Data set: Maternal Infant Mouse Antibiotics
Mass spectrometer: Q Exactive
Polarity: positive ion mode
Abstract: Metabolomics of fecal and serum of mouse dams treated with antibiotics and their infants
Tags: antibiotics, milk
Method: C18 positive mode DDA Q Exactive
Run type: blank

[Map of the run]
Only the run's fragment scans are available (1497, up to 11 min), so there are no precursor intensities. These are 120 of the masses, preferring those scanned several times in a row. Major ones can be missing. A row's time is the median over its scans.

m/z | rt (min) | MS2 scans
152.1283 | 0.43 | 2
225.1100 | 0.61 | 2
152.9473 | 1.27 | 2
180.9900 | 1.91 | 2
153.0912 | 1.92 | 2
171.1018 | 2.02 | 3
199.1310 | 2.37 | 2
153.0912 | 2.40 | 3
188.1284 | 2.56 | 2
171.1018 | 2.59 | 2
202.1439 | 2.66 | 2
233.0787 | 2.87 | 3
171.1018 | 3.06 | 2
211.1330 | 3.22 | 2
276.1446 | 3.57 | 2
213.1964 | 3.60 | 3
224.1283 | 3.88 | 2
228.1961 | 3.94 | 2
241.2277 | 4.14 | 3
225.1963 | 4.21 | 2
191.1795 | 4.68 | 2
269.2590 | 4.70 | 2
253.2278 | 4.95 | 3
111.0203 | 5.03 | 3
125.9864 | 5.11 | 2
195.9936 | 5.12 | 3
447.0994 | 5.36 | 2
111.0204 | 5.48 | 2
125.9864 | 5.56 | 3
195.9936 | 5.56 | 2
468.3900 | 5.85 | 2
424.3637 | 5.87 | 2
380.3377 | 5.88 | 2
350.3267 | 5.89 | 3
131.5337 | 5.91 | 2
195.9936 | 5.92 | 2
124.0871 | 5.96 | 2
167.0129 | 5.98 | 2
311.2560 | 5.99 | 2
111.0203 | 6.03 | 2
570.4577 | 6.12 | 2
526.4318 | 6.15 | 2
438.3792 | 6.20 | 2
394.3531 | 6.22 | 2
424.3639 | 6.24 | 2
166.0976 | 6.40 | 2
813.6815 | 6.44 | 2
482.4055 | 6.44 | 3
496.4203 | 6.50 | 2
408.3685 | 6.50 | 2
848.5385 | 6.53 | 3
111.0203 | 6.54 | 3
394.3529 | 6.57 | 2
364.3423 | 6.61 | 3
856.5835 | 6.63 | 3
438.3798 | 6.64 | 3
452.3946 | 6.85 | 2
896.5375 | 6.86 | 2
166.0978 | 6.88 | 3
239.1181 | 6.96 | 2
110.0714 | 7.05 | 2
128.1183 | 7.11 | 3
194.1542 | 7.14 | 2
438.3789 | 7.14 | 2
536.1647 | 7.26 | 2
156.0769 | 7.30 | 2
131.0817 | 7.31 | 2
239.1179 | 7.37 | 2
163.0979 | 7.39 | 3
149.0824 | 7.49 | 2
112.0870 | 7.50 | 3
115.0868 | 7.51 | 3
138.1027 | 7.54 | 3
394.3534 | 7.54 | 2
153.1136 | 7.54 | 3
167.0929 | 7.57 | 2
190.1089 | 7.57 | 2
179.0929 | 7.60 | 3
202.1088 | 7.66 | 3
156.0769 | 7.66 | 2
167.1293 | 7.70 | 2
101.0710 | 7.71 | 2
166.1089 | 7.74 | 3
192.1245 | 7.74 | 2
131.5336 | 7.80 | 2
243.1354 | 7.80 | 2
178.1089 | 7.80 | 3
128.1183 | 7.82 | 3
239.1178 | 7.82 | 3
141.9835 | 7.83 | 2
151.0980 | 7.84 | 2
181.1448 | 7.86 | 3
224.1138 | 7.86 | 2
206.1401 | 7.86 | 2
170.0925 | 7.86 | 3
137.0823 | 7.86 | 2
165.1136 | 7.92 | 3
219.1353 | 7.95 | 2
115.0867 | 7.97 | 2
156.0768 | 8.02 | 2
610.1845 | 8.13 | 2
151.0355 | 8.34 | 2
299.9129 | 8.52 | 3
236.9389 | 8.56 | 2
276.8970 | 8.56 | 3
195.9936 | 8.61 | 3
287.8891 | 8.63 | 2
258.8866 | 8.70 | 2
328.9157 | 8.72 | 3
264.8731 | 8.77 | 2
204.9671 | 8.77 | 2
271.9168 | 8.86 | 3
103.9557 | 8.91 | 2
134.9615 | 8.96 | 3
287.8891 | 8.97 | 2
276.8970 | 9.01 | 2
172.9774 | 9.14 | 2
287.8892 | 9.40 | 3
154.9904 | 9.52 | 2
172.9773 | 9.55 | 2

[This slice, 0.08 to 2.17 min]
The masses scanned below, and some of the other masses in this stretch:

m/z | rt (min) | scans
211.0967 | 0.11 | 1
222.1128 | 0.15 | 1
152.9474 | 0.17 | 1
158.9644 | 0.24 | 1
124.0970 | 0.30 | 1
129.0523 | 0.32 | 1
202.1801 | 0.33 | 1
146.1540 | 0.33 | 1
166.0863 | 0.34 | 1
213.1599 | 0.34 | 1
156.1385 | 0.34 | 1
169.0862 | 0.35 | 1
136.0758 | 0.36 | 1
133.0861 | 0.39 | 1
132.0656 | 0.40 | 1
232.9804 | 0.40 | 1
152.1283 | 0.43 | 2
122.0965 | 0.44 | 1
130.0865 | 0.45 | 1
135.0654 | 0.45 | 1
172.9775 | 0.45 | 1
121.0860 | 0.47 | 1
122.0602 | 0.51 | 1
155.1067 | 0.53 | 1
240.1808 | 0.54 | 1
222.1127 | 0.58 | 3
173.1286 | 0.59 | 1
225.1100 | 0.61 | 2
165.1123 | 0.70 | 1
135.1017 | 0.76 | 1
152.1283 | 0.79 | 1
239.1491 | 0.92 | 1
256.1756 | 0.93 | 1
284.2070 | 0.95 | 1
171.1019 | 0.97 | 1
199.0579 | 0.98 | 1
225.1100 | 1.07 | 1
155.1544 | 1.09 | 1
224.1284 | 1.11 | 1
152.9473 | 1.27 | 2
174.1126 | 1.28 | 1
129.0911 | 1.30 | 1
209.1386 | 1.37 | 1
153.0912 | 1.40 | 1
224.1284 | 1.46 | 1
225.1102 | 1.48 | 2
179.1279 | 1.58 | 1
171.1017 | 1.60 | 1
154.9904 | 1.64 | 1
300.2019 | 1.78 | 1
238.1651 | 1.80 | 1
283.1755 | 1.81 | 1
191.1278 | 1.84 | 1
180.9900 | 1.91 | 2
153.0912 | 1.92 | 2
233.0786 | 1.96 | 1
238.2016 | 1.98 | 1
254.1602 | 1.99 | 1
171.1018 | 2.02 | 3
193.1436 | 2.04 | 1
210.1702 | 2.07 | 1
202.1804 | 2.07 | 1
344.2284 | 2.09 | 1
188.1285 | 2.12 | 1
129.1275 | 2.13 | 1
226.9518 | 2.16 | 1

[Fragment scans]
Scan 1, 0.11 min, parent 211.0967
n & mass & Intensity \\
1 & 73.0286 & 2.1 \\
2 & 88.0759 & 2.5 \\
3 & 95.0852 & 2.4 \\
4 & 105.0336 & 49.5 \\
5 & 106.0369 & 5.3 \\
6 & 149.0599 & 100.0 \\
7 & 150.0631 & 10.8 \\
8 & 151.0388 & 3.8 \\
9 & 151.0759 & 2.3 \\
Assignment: Likely formula C11H14O4 ([M+H]+, ion C11H15O4+).
Peak formulas, by exact mass: 149.0599 C9H9O2+ loss of C2H6O2; 105.0336 C7H5O+
Structure candidates for C11H14O4 [M+H]+, most likely first: 2-(2-Hydroxyethoxy)ethyl benzoate, O=C(OCCOCCO)c1ccccc1, p=0.57; other, p=0.43

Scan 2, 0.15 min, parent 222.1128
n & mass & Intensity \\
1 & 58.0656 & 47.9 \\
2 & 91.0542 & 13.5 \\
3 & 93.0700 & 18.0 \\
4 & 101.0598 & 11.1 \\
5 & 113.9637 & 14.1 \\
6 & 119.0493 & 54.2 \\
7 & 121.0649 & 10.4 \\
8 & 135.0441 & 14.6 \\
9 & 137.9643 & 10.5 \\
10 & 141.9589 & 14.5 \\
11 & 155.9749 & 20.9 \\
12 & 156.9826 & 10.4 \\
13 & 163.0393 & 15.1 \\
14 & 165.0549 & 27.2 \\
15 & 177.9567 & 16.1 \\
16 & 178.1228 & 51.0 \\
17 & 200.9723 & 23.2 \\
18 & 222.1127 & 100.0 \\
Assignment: The ion is C12H16NO3+.
Peak formulas, by exact mass: 222.1127 precursor; 178.1228 C11H16NO+ loss of CO2; 165.0549 C9H9O3+ loss of C3H7N; 163.0393 C9H7O3+ loss of C3H9N; 135.0441 C8H7O2+ loss of C4H9NO; 121.0649 C8H9O+; 119.0493 C8H7O+; 101.0598 C5H9O2+; 93.0700 C7H9+; 91.0542 C7H7+; 58.0656 C3H8N+

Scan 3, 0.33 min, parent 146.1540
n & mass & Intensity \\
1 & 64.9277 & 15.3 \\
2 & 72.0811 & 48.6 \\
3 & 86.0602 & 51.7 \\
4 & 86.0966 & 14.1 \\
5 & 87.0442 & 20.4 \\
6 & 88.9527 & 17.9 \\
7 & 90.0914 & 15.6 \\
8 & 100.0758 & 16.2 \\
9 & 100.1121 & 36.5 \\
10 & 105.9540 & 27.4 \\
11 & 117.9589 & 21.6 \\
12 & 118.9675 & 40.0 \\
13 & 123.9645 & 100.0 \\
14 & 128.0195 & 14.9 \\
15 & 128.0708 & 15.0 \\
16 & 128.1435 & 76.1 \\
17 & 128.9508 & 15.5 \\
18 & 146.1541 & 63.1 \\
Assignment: Likely formula C8H19NO ([M+H]+, ion C8H20NO+). Some main peaks are unassigned, so the spectrum may be mixed.

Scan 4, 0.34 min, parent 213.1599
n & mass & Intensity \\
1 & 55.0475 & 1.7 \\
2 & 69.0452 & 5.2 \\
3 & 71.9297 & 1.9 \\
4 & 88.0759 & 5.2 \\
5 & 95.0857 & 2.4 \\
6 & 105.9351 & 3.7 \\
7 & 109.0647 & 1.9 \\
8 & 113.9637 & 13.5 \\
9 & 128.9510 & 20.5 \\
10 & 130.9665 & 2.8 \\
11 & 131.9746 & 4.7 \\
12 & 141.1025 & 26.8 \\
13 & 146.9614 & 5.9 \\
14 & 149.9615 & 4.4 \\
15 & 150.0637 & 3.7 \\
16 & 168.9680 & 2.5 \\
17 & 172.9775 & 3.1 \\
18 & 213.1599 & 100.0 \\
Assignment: Tentative composition C11H21N2O2+.

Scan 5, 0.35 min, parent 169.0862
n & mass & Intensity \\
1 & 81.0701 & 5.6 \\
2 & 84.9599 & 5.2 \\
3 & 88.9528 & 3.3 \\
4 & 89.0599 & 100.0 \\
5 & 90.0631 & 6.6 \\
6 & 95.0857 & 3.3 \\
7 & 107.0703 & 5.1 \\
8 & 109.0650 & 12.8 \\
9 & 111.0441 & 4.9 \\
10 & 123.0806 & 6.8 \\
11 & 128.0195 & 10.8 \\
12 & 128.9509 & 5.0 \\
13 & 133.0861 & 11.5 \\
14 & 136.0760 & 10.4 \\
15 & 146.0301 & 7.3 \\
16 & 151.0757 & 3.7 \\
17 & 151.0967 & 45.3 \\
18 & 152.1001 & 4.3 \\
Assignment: Likely formula C9H12O3 ([M+H]+, ion C9H13O3+).
Peak formulas, by exact mass: 123.0806 C8H11O+ loss of CH2O2; 111.0441 C6H7O2+ loss of C3H6O; 109.0650 C7H9O+ loss of C2H4O2; 89.0599 C4H9O2+ loss of C5H4O; 81.0701 C6H9+ loss of C3H4O3
Structure candidates for C9H12O3 [M+H]+, most likely first: 3-methyl-2-(3-oxobutyl)-2H-furan-5-one, CC(=O)CCC1OC(=O)C=C1C, p=0.08; CC(=O)CCC1=C(C)COC1=O (in silico), p=0.03; other, p=0.89

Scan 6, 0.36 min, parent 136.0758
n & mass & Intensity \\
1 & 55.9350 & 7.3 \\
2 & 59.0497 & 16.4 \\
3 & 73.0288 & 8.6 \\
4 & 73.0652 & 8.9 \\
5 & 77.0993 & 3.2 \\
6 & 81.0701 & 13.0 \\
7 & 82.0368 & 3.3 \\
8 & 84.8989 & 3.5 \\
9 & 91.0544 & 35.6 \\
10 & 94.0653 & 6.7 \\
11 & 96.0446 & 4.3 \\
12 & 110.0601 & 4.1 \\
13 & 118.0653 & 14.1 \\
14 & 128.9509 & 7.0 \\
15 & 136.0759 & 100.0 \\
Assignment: The ion is C8H10NO+.
Peak formulas, by exact mass: 136.0759 precursor; 118.0653 C8H8N+ loss of H2O; 110.0601 C6H8NO+ loss of C2H2; 96.0446 C5H6NO+ loss of C3H4; 94.0653 C6H8N+ loss of C2H2O; 91.0544 C7H7+ loss of CH3NO; 81.0701 C6H9+ loss of C2HNO; 59.0497 C3H7O+ loss of C5H3N

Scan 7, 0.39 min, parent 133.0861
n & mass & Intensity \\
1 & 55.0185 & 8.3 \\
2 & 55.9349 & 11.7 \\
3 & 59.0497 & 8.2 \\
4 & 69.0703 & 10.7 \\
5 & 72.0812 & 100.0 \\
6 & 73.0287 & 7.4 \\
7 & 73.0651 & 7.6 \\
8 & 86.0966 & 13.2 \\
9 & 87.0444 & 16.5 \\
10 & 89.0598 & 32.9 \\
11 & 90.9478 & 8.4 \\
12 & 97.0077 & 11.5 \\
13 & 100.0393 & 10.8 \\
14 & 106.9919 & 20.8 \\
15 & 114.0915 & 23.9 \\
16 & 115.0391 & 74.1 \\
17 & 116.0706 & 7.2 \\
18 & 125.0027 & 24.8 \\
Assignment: Neutral losses: C2H6O to 87.0444, CH2O2 + H2O to 69.0703. Low-mass fragments fit 89.0598 C4H9O2+, 87.0444 C4H7O2+, 73.0651 C4H9O+, 73.0287 C3H5O2+, 72.0812 C4H10N+, 69.0703 C5H9+, 59.0497 C3H7O+. Commonly read as 89.0598 (polyethylene glycol unit), though other structures fit. Formula: undetermined. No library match.

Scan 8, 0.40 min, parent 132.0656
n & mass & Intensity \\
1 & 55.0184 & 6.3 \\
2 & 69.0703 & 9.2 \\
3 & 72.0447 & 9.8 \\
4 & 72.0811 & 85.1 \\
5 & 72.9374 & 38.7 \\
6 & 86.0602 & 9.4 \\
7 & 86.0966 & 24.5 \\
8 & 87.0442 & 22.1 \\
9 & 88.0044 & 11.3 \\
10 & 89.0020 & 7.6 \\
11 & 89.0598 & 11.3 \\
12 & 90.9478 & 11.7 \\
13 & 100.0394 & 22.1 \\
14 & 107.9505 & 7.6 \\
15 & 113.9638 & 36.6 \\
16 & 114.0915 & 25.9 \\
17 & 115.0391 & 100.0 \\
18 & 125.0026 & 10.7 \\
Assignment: The ion is C5H10NO3+.
Peak formulas, by exact mass: 115.0391 C5H7O3+ loss of NH3; 100.0394 C4H6NO2+ loss of CH4O; 89.0598 C4H9O2+ loss of HNCO; 87.0442 C4H7O2+ loss of CH3NO; 86.0602 C4H8NO+ loss of CH2O2; 72.0447 C3H6NO+ loss of C2H4O2; 55.0184 C3H3O+ loss of C2H7NO2

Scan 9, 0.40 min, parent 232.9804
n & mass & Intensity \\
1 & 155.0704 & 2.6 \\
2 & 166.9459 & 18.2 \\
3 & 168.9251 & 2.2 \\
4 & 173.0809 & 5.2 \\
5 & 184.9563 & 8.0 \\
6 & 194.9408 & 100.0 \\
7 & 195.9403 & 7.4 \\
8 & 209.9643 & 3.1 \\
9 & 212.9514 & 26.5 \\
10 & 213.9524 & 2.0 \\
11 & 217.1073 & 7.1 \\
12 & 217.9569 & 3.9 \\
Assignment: Likely inorganic or metal-containing ion. This scan alone may not settle the call.

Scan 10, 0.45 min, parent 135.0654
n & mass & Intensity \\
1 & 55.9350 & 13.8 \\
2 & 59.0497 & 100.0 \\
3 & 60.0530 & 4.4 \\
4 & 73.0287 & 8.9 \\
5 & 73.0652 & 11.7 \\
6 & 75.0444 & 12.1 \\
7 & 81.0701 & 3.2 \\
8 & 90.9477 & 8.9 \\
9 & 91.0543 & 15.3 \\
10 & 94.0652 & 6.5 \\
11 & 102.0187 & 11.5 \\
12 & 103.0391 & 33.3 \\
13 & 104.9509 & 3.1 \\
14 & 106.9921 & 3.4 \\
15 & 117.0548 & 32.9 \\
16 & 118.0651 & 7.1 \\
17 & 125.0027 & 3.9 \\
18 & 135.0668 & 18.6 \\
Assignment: Likely formula C5H10O4 ([M+H]+, ion C5H11O4+).
Peak formulas, by exact mass: 135.0668 precursor; 117.0548 C5H9O3+ loss of H2O; 103.0391 C4H7O3+ loss of CH4O; 75.0444 C3H7O2+ loss of C2H4O2; 73.0652 C4H9O+ loss of CH2O3; 73.0287 C3H5O2+ loss of C2H6O2; 59.0497 C3H7O+ loss of C2H4O3

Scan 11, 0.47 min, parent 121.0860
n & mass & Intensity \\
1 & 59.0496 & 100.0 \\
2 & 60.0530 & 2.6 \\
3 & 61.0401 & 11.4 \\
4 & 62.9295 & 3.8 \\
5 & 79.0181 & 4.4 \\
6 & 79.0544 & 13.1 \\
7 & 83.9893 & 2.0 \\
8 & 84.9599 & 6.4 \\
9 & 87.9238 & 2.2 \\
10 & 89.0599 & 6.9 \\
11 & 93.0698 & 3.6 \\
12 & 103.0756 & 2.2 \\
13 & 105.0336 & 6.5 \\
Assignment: Likely formula C5H12O3 ([M+H]+, ion C5H13O3+).
Peak formulas, by exact mass: 89.0599 C4H9O2+ loss of CH4O; 59.0496 C3H7O+ loss of C2H6O2
Structure candidates for C5H12O3 [M+H]+, most likely first: 2-(2-Methoxyethoxy)ethanol, COCCOCCO, p=0.38; other, p=0.62

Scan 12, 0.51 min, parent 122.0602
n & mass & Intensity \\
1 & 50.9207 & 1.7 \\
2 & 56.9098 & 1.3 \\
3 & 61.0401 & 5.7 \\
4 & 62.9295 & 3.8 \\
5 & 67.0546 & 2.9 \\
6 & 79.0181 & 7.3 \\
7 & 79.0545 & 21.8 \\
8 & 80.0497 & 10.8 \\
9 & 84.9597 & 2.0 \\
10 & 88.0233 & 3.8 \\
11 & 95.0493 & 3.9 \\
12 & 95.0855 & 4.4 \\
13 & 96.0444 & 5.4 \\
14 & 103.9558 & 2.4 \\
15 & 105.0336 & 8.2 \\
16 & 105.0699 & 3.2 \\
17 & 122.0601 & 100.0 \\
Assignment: Likely Benzamide, NC(=O)c1ccccc1 (C7H7NO, [M+H]+).
Peak formulas, by exact mass: 122.0601 precursor; 105.0336 C7H5O+ benzoyl; 96.0444 C5H6NO+ loss of C2H2; 95.0493 C6H7O+ loss of HCN; 80.0497 C5H6N+ loss of C2H2O; 79.0545 C6H7+ loss of HNCO; 79.0181 C5H3O+ loss of C2H5N; 67.0546 C5H7+ loss of C2HNO
Structure candidates for C7H7NO [M+H]+, most likely first: Benzamide, NC(=O)c1ccccc1, p=0.84; other, p=0.16

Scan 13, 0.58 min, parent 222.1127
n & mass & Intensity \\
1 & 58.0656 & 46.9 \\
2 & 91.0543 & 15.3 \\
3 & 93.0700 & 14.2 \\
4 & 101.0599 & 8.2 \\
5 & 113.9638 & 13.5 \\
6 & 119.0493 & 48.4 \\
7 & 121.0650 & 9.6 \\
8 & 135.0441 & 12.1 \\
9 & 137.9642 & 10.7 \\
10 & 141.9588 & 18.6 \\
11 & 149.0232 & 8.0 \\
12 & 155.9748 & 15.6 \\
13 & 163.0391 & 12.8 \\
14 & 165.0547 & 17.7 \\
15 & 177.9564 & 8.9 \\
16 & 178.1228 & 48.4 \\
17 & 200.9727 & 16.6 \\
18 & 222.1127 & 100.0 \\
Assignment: The ion is C12H16NO3+.
Peak formulas, by exact mass: 222.1127 precursor; 178.1228 C11H16NO+ loss of CO2; 165.0547 C9H9O3+ loss of C3H7N; 163.0391 C9H7O3+ loss of C3H9N; 149.0232 C8H5O3+ loss of C4H11N; 135.0441 C8H7O2+ loss of C4H9NO; 121.0650 C8H9O+; 119.0493 C8H7O+; 101.0599 C5H9O2+; 93.0700 C7H9+; 91.0543 C7H7+; 58.0656 C3H8N+

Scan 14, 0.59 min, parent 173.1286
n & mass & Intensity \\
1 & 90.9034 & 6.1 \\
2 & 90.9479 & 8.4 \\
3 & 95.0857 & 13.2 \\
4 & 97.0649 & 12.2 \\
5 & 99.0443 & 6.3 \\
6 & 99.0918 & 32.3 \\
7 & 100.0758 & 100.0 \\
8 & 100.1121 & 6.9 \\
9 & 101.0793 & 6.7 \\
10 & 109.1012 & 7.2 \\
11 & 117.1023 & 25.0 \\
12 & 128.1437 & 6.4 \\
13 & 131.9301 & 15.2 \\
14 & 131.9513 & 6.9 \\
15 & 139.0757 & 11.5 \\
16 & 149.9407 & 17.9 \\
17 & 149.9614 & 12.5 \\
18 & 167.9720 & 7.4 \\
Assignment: Likely formula C8H16N2O2 ([M+H]+, ion C8H17N2O2+). Class: Carboxylic acids and derivatives.
Peak formulas, by exact mass: 117.1023 C5H13N2O+ loss of C3H4O; 100.1121 C6H14N+ loss of C2H3NO2; 100.0758 C5H10NO+ loss of C3H7NO; 99.0918 C5H11N2+ loss of C3H6O2; 99.0443 C5H7O2+ loss of C3H10N2; 97.0649 C6H9O+ loss of C2H8N2O; 95.0857 C7H11+ loss of CH6N2O2
Structure candidates for C8H16N2O2 [M+H]+, most likely first: N-[2-(propanoylamino)ethyl]propanamide, CCC(=O)NCCNC(=O)CC, p=0.13; other, p=0.87

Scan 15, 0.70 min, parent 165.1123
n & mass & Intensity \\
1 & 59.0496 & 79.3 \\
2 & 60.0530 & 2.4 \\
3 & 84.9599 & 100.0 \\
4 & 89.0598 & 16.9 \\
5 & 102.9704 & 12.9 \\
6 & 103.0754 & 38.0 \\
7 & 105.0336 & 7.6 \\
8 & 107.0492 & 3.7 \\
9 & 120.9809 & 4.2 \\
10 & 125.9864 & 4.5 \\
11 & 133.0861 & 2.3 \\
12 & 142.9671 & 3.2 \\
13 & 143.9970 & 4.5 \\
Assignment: The ion is C7H17O4+.
Peak formulas, by exact mass: 103.0754 C5H11O2+ loss of C2H6O2; 89.0598 C4H9O2+ loss of C3H8O2; 59.0496 C3H7O+

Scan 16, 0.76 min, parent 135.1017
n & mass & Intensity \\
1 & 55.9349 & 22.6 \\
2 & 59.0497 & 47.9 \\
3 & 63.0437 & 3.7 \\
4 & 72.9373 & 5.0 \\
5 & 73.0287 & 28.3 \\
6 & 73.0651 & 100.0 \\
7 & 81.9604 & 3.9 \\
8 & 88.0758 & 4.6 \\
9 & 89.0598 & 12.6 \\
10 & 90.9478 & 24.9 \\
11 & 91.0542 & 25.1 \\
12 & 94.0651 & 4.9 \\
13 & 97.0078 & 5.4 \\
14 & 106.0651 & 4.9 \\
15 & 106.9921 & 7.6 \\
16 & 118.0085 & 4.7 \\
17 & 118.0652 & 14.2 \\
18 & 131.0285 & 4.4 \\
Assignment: Likely formula C6H14O3 ([M+H]+, ion C6H15O3+).
Peak formulas, by exact mass: 89.0598 C4H9O2+ loss of C2H6O; 73.0651 C4H9O+ loss of C2H6O2; 73.0287 C3H5O2+; 59.0497 C3H7O+ loss of C3H8O2

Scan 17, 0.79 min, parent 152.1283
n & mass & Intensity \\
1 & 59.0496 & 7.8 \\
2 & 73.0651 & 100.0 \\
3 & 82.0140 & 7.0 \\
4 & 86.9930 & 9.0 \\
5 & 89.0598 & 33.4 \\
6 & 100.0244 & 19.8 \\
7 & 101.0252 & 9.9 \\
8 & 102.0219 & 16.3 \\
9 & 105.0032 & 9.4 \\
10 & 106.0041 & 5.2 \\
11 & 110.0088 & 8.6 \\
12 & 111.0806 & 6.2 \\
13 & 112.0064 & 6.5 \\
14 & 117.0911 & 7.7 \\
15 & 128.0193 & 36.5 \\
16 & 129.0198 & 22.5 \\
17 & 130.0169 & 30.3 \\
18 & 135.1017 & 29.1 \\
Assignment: Elutes with scan 16, and together they fit one molecule, C6H14O3, as [M+H]+ there and [M+NH4]+ here. Tentatively 2-(2-Ethoxyethoxy)ethanol, CCOCCOCCO (C6H14O3, [M+NH4]+).
Peak formulas, by exact mass: 135.1017 C6H15O3+ loss of NH3; 117.0911 C6H13O2+ loss of H2O + NH3; 89.0598 C4H9O2+; 73.0651 C4H9O+; 59.0496 C3H7O+
Structure candidates for C6H14O3 [M+NH4]+, most likely first: 2-(2-Ethoxyethoxy)ethanol, CCOCCOCCO, p=0.51; other, p=0.49

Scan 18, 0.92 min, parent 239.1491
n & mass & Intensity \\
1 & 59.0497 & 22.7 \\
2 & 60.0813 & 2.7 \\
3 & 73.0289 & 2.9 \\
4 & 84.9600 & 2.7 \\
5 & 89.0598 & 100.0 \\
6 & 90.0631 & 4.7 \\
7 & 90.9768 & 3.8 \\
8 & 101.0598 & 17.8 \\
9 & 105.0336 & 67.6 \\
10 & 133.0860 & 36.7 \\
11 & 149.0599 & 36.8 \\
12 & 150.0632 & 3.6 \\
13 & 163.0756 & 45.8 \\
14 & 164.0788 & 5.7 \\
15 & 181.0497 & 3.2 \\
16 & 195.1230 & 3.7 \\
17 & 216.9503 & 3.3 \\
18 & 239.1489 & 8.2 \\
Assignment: The ion is C10H23O6+. Possibly formed in the source.
Peak formulas, by exact mass: 239.1489 precursor; 133.0860 C6H13O3+; 105.0336 C7H5O+; 101.0598 C5H9O2+; 89.0598 C4H9O2+; 59.0497 C3H7O+

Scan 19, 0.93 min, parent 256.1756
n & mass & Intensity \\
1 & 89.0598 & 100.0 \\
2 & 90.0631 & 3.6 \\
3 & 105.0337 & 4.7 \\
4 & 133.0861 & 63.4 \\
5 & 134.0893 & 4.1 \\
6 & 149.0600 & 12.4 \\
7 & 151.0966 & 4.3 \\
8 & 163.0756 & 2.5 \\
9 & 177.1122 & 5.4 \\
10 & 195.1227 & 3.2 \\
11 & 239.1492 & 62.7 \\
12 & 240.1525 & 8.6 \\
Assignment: C10H22O6, seen as [M+NH4]+; assigned to pentaethylene glycol, OCCOCCOCCOCCOCCO.
Peak formulas, by exact mass: 239.1492 C10H23O6+ loss of NH3; 177.1122 C8H17O4+ (*CCOCCOCCOCCO); 151.0966 C6H15O4+ (*OCCOCCOCCO); 133.0861 C6H13O3+ (*CCOCCOCCO); 105.0337 C7H5O+; 89.0598 C4H9O2+ (*CCOCCO)
Structure candidates for C10H22O6 [M+NH4]+, most likely first: pentaethylene glycol, OCCOCCOCCOCCOCCO, p=0.90; other, p=0.10

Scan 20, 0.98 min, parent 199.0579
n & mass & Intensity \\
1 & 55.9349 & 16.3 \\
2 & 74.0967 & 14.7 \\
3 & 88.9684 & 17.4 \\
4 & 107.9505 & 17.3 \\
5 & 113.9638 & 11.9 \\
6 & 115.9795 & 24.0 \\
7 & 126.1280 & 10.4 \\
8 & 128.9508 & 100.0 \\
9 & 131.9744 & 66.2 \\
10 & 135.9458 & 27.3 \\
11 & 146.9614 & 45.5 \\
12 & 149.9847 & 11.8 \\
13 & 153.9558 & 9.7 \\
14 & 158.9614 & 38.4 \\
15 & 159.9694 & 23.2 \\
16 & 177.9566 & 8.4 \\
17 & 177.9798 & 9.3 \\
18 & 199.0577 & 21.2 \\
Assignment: Likely inorganic or metal-containing ion.

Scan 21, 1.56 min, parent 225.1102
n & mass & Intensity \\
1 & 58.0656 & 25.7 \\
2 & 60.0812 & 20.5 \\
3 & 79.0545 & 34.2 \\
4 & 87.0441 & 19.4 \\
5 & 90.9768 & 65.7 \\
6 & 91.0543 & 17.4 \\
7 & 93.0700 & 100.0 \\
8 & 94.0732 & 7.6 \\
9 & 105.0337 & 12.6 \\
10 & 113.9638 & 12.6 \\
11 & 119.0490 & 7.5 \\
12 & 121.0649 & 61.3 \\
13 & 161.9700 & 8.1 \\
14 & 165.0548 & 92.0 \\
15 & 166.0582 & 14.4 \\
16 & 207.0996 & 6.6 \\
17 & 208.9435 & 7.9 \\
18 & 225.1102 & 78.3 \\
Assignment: Tentative composition C10H18NaO4+. The call may need more than this one scan.
Peak formulas, by exact mass: 225.1102 precursor; 207.0996 C10H16NaO3+ loss of H2O; 121.0649 C8H9O+; 119.0490 C8H7O+; 105.0337 C7H5O+; 93.0700 C7H9+; 91.0543 C7H7+; 87.0441 C4H7O2+; 79.0545 C6H7+

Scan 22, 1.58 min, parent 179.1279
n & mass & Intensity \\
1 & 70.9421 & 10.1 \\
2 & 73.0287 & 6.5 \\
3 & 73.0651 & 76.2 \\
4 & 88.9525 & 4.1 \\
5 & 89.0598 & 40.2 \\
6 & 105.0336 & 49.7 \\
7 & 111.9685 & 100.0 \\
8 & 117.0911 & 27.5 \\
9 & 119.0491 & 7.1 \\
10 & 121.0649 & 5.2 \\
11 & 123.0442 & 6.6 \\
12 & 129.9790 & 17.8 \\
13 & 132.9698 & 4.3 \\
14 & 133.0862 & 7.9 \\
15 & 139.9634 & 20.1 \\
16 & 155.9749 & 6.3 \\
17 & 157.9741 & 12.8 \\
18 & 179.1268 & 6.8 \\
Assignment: The ion is C8H19O4+. Some main peaks are unassigned, so the spectrum may be mixed.

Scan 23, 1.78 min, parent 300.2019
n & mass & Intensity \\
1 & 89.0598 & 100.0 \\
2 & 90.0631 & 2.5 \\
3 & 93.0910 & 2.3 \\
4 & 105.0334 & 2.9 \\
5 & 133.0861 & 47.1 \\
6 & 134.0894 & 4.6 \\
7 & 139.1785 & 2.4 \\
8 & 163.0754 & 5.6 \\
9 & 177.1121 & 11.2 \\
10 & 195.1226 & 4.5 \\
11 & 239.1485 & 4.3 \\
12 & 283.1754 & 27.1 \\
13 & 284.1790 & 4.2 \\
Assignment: C12H26O7, seen as [M+NH4]+; assigned to Hexaethylene glycol, OCCOCCOCCOCCOCCOCCO. Class: Organooxygen compounds.
Peak formulas, by exact mass: 283.1754 C12H27O7+ loss of NH3; 239.1485 C10H23O6+ (*OCCOCCOCCOCCOCCO); 195.1226 C8H19O5+ (*OCCOCCOCCOCCO); 163.0754 C10H11O2+; 133.0861 C6H13O3+ (*CCOCCOCCO); 89.0598 C4H9O2+ (*CCOCCO)
Structure candidates for C12H26O7 [M+NH4]+, most likely first: Hexaethylene glycol, OCCOCCOCCOCCOCCOCCO, p=0.93; other, p=0.07

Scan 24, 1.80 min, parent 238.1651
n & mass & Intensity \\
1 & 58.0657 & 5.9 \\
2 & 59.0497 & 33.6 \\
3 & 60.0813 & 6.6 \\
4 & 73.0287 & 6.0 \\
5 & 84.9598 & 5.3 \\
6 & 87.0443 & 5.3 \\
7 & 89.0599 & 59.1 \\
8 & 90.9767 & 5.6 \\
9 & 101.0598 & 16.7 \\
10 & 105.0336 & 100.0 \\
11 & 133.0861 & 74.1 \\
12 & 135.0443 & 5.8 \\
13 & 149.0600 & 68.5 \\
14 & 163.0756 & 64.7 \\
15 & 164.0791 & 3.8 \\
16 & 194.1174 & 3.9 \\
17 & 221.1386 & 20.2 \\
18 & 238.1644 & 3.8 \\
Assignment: Tentatively 15-Crown-5, C1COCCOCCOCCOCCO1 (C10H20O5, [M+NH4]+). Class: Organooxygen compounds.
Peak formulas, by exact mass: 238.1644 precursor; 221.1386 C10H21O5+ loss of NH3; 133.0861 C6H13O3+; 105.0336 C7H5O+; 101.0598 C5H9O2+; 89.0599 C4H9O2+; 87.0443 C4H7O2+; 73.0287 C3H5O2+; 59.0497 C3H7O+
Structure candidates for C10H20O5 [M+NH4]+, most likely first: 15-Crown-5, C1COCCOCCOCCOCCO1, p=0.62; 2-(methoxymethyl)-1,4,7,10-tetraoxacyclododecane, COCC1COCCOCCOCCO1, p=0.04; 2-methyl-1,3,6,9,12-pentaoxacyclotetradecane, CC1OCCOCCOCCOCCO1, p=0.03; other, p=0.31

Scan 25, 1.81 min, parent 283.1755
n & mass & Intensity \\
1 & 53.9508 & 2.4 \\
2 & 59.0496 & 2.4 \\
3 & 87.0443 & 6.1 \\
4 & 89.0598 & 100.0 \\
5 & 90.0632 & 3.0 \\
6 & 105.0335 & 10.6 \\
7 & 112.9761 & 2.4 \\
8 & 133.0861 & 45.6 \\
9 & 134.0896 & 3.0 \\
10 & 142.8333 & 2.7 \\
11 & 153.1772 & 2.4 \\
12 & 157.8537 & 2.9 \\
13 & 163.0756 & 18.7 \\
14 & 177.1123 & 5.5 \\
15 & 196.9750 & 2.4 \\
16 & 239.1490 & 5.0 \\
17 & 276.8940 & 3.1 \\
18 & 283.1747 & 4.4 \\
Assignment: Appears at about the same time as scan 23, and together they fit one molecule, C12H26O7, as [M+NH4]+ there and [M+H]+ here. Tentative: Hexaethylene glycol (C12H26O7, [M+H]+), OCCOCCOCCOCCOCCOCCO, or a close isomer.
Peak formulas, by exact mass: 283.1747 precursor; 239.1490 C10H23O6+ loss of C2H4O; 177.1123 C8H17O4+; 133.0861 C6H13O3+; 89.0598 C4H9O2+; 87.0443 C4H7O2+

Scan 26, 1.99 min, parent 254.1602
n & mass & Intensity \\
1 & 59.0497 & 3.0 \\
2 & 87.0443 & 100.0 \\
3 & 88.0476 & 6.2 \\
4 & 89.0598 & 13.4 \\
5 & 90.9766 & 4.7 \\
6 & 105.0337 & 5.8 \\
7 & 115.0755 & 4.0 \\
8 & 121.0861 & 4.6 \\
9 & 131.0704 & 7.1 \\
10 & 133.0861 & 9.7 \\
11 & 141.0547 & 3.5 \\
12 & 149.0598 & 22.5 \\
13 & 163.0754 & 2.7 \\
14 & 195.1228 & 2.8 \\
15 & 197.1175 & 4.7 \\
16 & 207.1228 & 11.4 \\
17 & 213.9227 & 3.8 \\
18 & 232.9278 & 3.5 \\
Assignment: Likely formula C10H20O6 ([M+NH4]+, ion C10H24NO6+).
Peak formulas, by exact mass: 207.1228 C9H19O5+ loss of CH5NO; 133.0861 C6H13O3+; 131.0704 C6H11O3+; 121.0861 C5H13O3+; 115.0755 C6H11O2+; 105.0337 C7H5O+; 89.0598 C4H9O2+; 87.0443 C4H7O2+

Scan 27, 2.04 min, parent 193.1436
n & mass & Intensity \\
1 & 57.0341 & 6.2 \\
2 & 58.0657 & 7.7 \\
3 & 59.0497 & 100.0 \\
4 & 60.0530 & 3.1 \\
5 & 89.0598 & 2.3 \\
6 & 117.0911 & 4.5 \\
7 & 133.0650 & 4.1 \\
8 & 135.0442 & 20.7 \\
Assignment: Likely formula C9H20O4 ([M+H]+, ion C9H21O4+). Class: Organooxygen compounds.
Peak formulas, by exact mass: 117.0911 C6H13O2+ loss of C3H8O2; 59.0497 C3H7O+; 57.0341 C3H5O+
Structure candidates for C9H20O4 [M+H]+, most likely first: 2-[2-(2-hydroxypropoxy)propoxy]propan-1-ol, CC(O)COC(C)COC(C)CO, p=0.34; 3-[3-(3-hydroxypropoxy)propoxy]propan-1-ol, OCCCOCCCOCCCO, p=0.28; 1-[2-(2-hydroxypropoxy)propoxy]propan-2-ol, CC(O)COCC(C)OCC(C)O, p=0.05; other, p=0.33

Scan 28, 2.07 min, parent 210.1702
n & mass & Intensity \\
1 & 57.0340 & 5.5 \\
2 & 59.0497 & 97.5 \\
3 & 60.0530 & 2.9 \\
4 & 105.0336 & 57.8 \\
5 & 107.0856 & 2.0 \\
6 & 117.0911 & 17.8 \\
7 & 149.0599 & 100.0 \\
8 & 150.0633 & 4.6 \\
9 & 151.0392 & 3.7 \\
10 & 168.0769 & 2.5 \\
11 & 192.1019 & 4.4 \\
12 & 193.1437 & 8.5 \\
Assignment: Appears at about the same time as scan 27, and together they fit one molecule, C9H20O4, as [M+H]+ there and [M+NH4]+ here. That would make the ion C9H24NO4+.

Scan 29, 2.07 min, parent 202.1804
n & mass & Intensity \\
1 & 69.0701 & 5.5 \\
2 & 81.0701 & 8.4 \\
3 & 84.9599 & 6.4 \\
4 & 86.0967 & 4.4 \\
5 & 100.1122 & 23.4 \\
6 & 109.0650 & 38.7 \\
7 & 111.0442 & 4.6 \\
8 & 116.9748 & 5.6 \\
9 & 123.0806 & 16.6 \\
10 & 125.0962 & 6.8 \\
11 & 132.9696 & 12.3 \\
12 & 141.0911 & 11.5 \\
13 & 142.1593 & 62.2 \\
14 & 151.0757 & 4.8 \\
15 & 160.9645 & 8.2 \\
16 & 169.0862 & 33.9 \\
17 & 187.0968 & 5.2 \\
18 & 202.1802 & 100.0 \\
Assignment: Likely formula C11H23NO2 ([M+H]+, ion C11H24NO2+).
Peak formulas, by exact mass: 202.1802 precursor; 142.1593 C9H20N+ loss of C2H4O2; 125.0962 C8H13O+; 109.0650 C7H9O+; 100.1122 C6H14N+; 86.0967 C5H12N+; 81.0701 C6H9+; 69.0701 C5H9+

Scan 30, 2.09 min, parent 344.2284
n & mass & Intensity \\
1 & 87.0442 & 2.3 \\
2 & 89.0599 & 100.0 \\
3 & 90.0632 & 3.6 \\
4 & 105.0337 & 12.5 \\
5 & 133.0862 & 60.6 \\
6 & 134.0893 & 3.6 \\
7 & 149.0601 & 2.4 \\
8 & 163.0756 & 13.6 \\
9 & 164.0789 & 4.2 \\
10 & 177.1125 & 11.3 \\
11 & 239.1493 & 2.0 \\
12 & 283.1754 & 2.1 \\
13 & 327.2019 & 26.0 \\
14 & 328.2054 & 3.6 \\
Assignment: C14H30O8, seen as [M+NH4]+; assigned to heptaethylene glycol, OCCOCCOCCOCCOCCOCCOCCO. Class: Organooxygen compounds.
Peak formulas, by exact mass: 327.2019 C14H31O8+ loss of NH3; 177.1125 C8H17O4+ (*CCOCCOCCOCCO); 163.0756 C10H11O2+; 133.0862 C6H13O3+ (*CCOCCOCCO); 105.0337 C7H5O+; 89.0599 C4H9O2+ (*CCOCCO)
Structure candidates for C14H30O8 [M+NH4]+, most likely first: heptaethylene glycol, OCCOCCOCCOCCOCCOCCOCCO, p=0.95; other, p=0.05

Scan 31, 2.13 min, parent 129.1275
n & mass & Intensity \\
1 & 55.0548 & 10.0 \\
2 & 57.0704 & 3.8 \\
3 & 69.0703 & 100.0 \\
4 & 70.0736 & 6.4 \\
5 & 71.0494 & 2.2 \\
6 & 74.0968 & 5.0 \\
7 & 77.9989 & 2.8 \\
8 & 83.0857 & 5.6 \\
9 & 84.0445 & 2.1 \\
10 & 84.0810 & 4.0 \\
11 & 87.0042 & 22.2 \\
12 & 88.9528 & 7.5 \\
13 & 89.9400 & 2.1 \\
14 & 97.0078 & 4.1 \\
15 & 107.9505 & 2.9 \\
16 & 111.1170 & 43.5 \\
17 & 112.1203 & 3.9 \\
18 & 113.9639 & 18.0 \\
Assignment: Likely formula C8H16O ([M+H]+, ion C8H17O+).
Peak formulas, by exact mass: 111.1170 C8H15+ loss of H2O; 83.0857 C6H11+ loss of C2H6O; 69.0703 C5H9+ loss of C3H8O; 55.0548 C4H7+ loss of C4H10O

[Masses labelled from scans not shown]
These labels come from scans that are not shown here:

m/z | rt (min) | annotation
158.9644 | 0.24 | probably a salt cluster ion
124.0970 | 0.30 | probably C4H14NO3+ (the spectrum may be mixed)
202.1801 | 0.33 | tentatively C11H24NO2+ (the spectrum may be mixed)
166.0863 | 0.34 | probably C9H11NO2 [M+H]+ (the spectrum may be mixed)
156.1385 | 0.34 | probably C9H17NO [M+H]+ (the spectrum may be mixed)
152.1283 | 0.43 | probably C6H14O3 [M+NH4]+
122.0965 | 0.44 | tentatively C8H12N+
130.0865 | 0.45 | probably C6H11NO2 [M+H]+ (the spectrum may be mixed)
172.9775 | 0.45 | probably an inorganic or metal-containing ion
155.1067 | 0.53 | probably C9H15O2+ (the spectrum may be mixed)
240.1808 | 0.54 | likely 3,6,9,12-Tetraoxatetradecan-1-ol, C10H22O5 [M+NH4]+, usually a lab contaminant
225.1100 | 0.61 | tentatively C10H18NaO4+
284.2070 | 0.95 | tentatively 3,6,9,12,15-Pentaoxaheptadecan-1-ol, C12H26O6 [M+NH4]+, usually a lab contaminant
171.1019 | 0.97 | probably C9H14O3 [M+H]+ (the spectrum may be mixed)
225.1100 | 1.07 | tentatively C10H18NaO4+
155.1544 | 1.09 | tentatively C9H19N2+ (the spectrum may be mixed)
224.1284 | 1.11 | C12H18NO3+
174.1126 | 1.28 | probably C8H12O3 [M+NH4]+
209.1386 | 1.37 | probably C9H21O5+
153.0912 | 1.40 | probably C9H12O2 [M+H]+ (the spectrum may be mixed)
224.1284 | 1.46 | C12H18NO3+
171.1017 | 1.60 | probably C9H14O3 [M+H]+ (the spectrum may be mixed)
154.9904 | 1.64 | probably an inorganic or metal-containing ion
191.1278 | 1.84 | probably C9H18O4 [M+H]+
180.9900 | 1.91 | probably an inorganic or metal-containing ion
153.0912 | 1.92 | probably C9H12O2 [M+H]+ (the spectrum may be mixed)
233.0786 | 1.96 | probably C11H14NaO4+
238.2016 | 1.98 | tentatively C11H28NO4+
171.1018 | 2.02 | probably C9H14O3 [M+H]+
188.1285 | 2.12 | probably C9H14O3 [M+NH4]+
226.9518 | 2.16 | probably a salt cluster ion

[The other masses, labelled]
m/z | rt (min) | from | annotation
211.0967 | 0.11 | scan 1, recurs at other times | probably C11H14O4 [M+H]+ (perhaps background, or a peak's tail)
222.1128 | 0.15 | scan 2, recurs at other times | C12H16NO3+ (perhaps background, or a peak's tail)
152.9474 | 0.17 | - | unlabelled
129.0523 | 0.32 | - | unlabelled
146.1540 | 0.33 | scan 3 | probably C8H19NO [M+H]+ (the spectrum may be mixed)
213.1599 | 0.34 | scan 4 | tentatively C11H21N2O2+
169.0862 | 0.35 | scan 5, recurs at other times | probably C9H12O3 [M+H]+ (perhaps background, or a peak's tail)
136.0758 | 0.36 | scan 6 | C8H10NO+
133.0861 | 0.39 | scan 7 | unlabelled
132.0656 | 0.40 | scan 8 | C5H10NO3+
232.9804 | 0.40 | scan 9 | probably an inorganic or metal-containing ion
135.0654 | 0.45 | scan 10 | probably C5H10O4 [M+H]+
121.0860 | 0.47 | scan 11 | probably C5H12O3 [M+H]+
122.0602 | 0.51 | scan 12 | likely Benzamide, C7H7NO [M+H]+
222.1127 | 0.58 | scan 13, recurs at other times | C12H16NO3+ (perhaps background, or a peak's tail)
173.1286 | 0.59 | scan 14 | probably C8H16N2O2 [M+H]+
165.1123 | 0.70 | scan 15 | C7H17O4+
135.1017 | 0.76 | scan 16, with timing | probably [M+H]+ of the molecule that gives 152.1283 (tentatively 2-(2-Ethoxyethoxy)ethanol), usually a lab contaminant
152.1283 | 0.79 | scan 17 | tentatively 2-(2-Ethoxyethoxy)ethanol, C6H14O3 [M+NH4]+, usually a lab contaminant
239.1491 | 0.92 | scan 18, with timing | probably [M+H]+ of the molecule that gives 256.1756 (pentaethylene glycol), usually a lab contaminant
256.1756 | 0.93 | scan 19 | pentaethylene glycol, C10H22O6 [M+NH4]+, usually a lab contaminant
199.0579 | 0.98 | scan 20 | probably an inorganic or metal-containing ion
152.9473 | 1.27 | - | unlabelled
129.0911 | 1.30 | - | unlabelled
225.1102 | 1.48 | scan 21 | tentatively C10H18NaO4+
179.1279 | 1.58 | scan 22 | probably C8H19O4+ (the spectrum may be mixed)
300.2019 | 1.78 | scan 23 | Hexaethylene glycol, C12H26O7 [M+NH4]+, usually a lab contaminant
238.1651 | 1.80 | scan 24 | tentatively 15-Crown-5, C10H20O5 [M+NH4]+, usually a lab contaminant
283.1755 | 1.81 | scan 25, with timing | probably [M+H]+ of the molecule that gives 300.2019 (Hexaethylene glycol), usually a lab contaminant
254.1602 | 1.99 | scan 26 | probably C10H20O6 [M+NH4]+
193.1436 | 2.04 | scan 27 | probably C9H20O4 [M+H]+
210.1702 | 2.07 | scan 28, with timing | probably [M+NH4]+ of the molecule that gives 193.1436 (C9H20O4)
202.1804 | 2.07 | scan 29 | probably C11H23NO2 [M+H]+
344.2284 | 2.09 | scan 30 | heptaethylene glycol, C14H30O8 [M+NH4]+, usually a lab contaminant
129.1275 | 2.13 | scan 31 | probably C8H16O [M+H]+

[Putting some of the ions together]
- At 0.79 min, 2 masses probably come from one molecule, tentatively 2-(2-Ethoxyethoxy)ethanol (C6H14O3), usually a lab contaminant: 152.1283 [M+NH4]+ and 135.1017 [M+H]+.
- At 0.93 min, 2 masses probably come from one molecule, pentaethylene glycol (C10H22O6), usually a lab contaminant: 256.1756 [M+NH4]+ and 239.1491 [M+H]+.
- At 1.78 min, 2 masses probably come from one molecule, Hexaethylene glycol (C12H26O7), usually a lab contaminant: 300.2019 [M+NH4]+ and 283.1755 [M+H]+.
- At 2.04 min, 2 masses probably come from one molecule, C9H20O4: 193.1436 [M+H]+ and 210.1702 [M+NH4]+.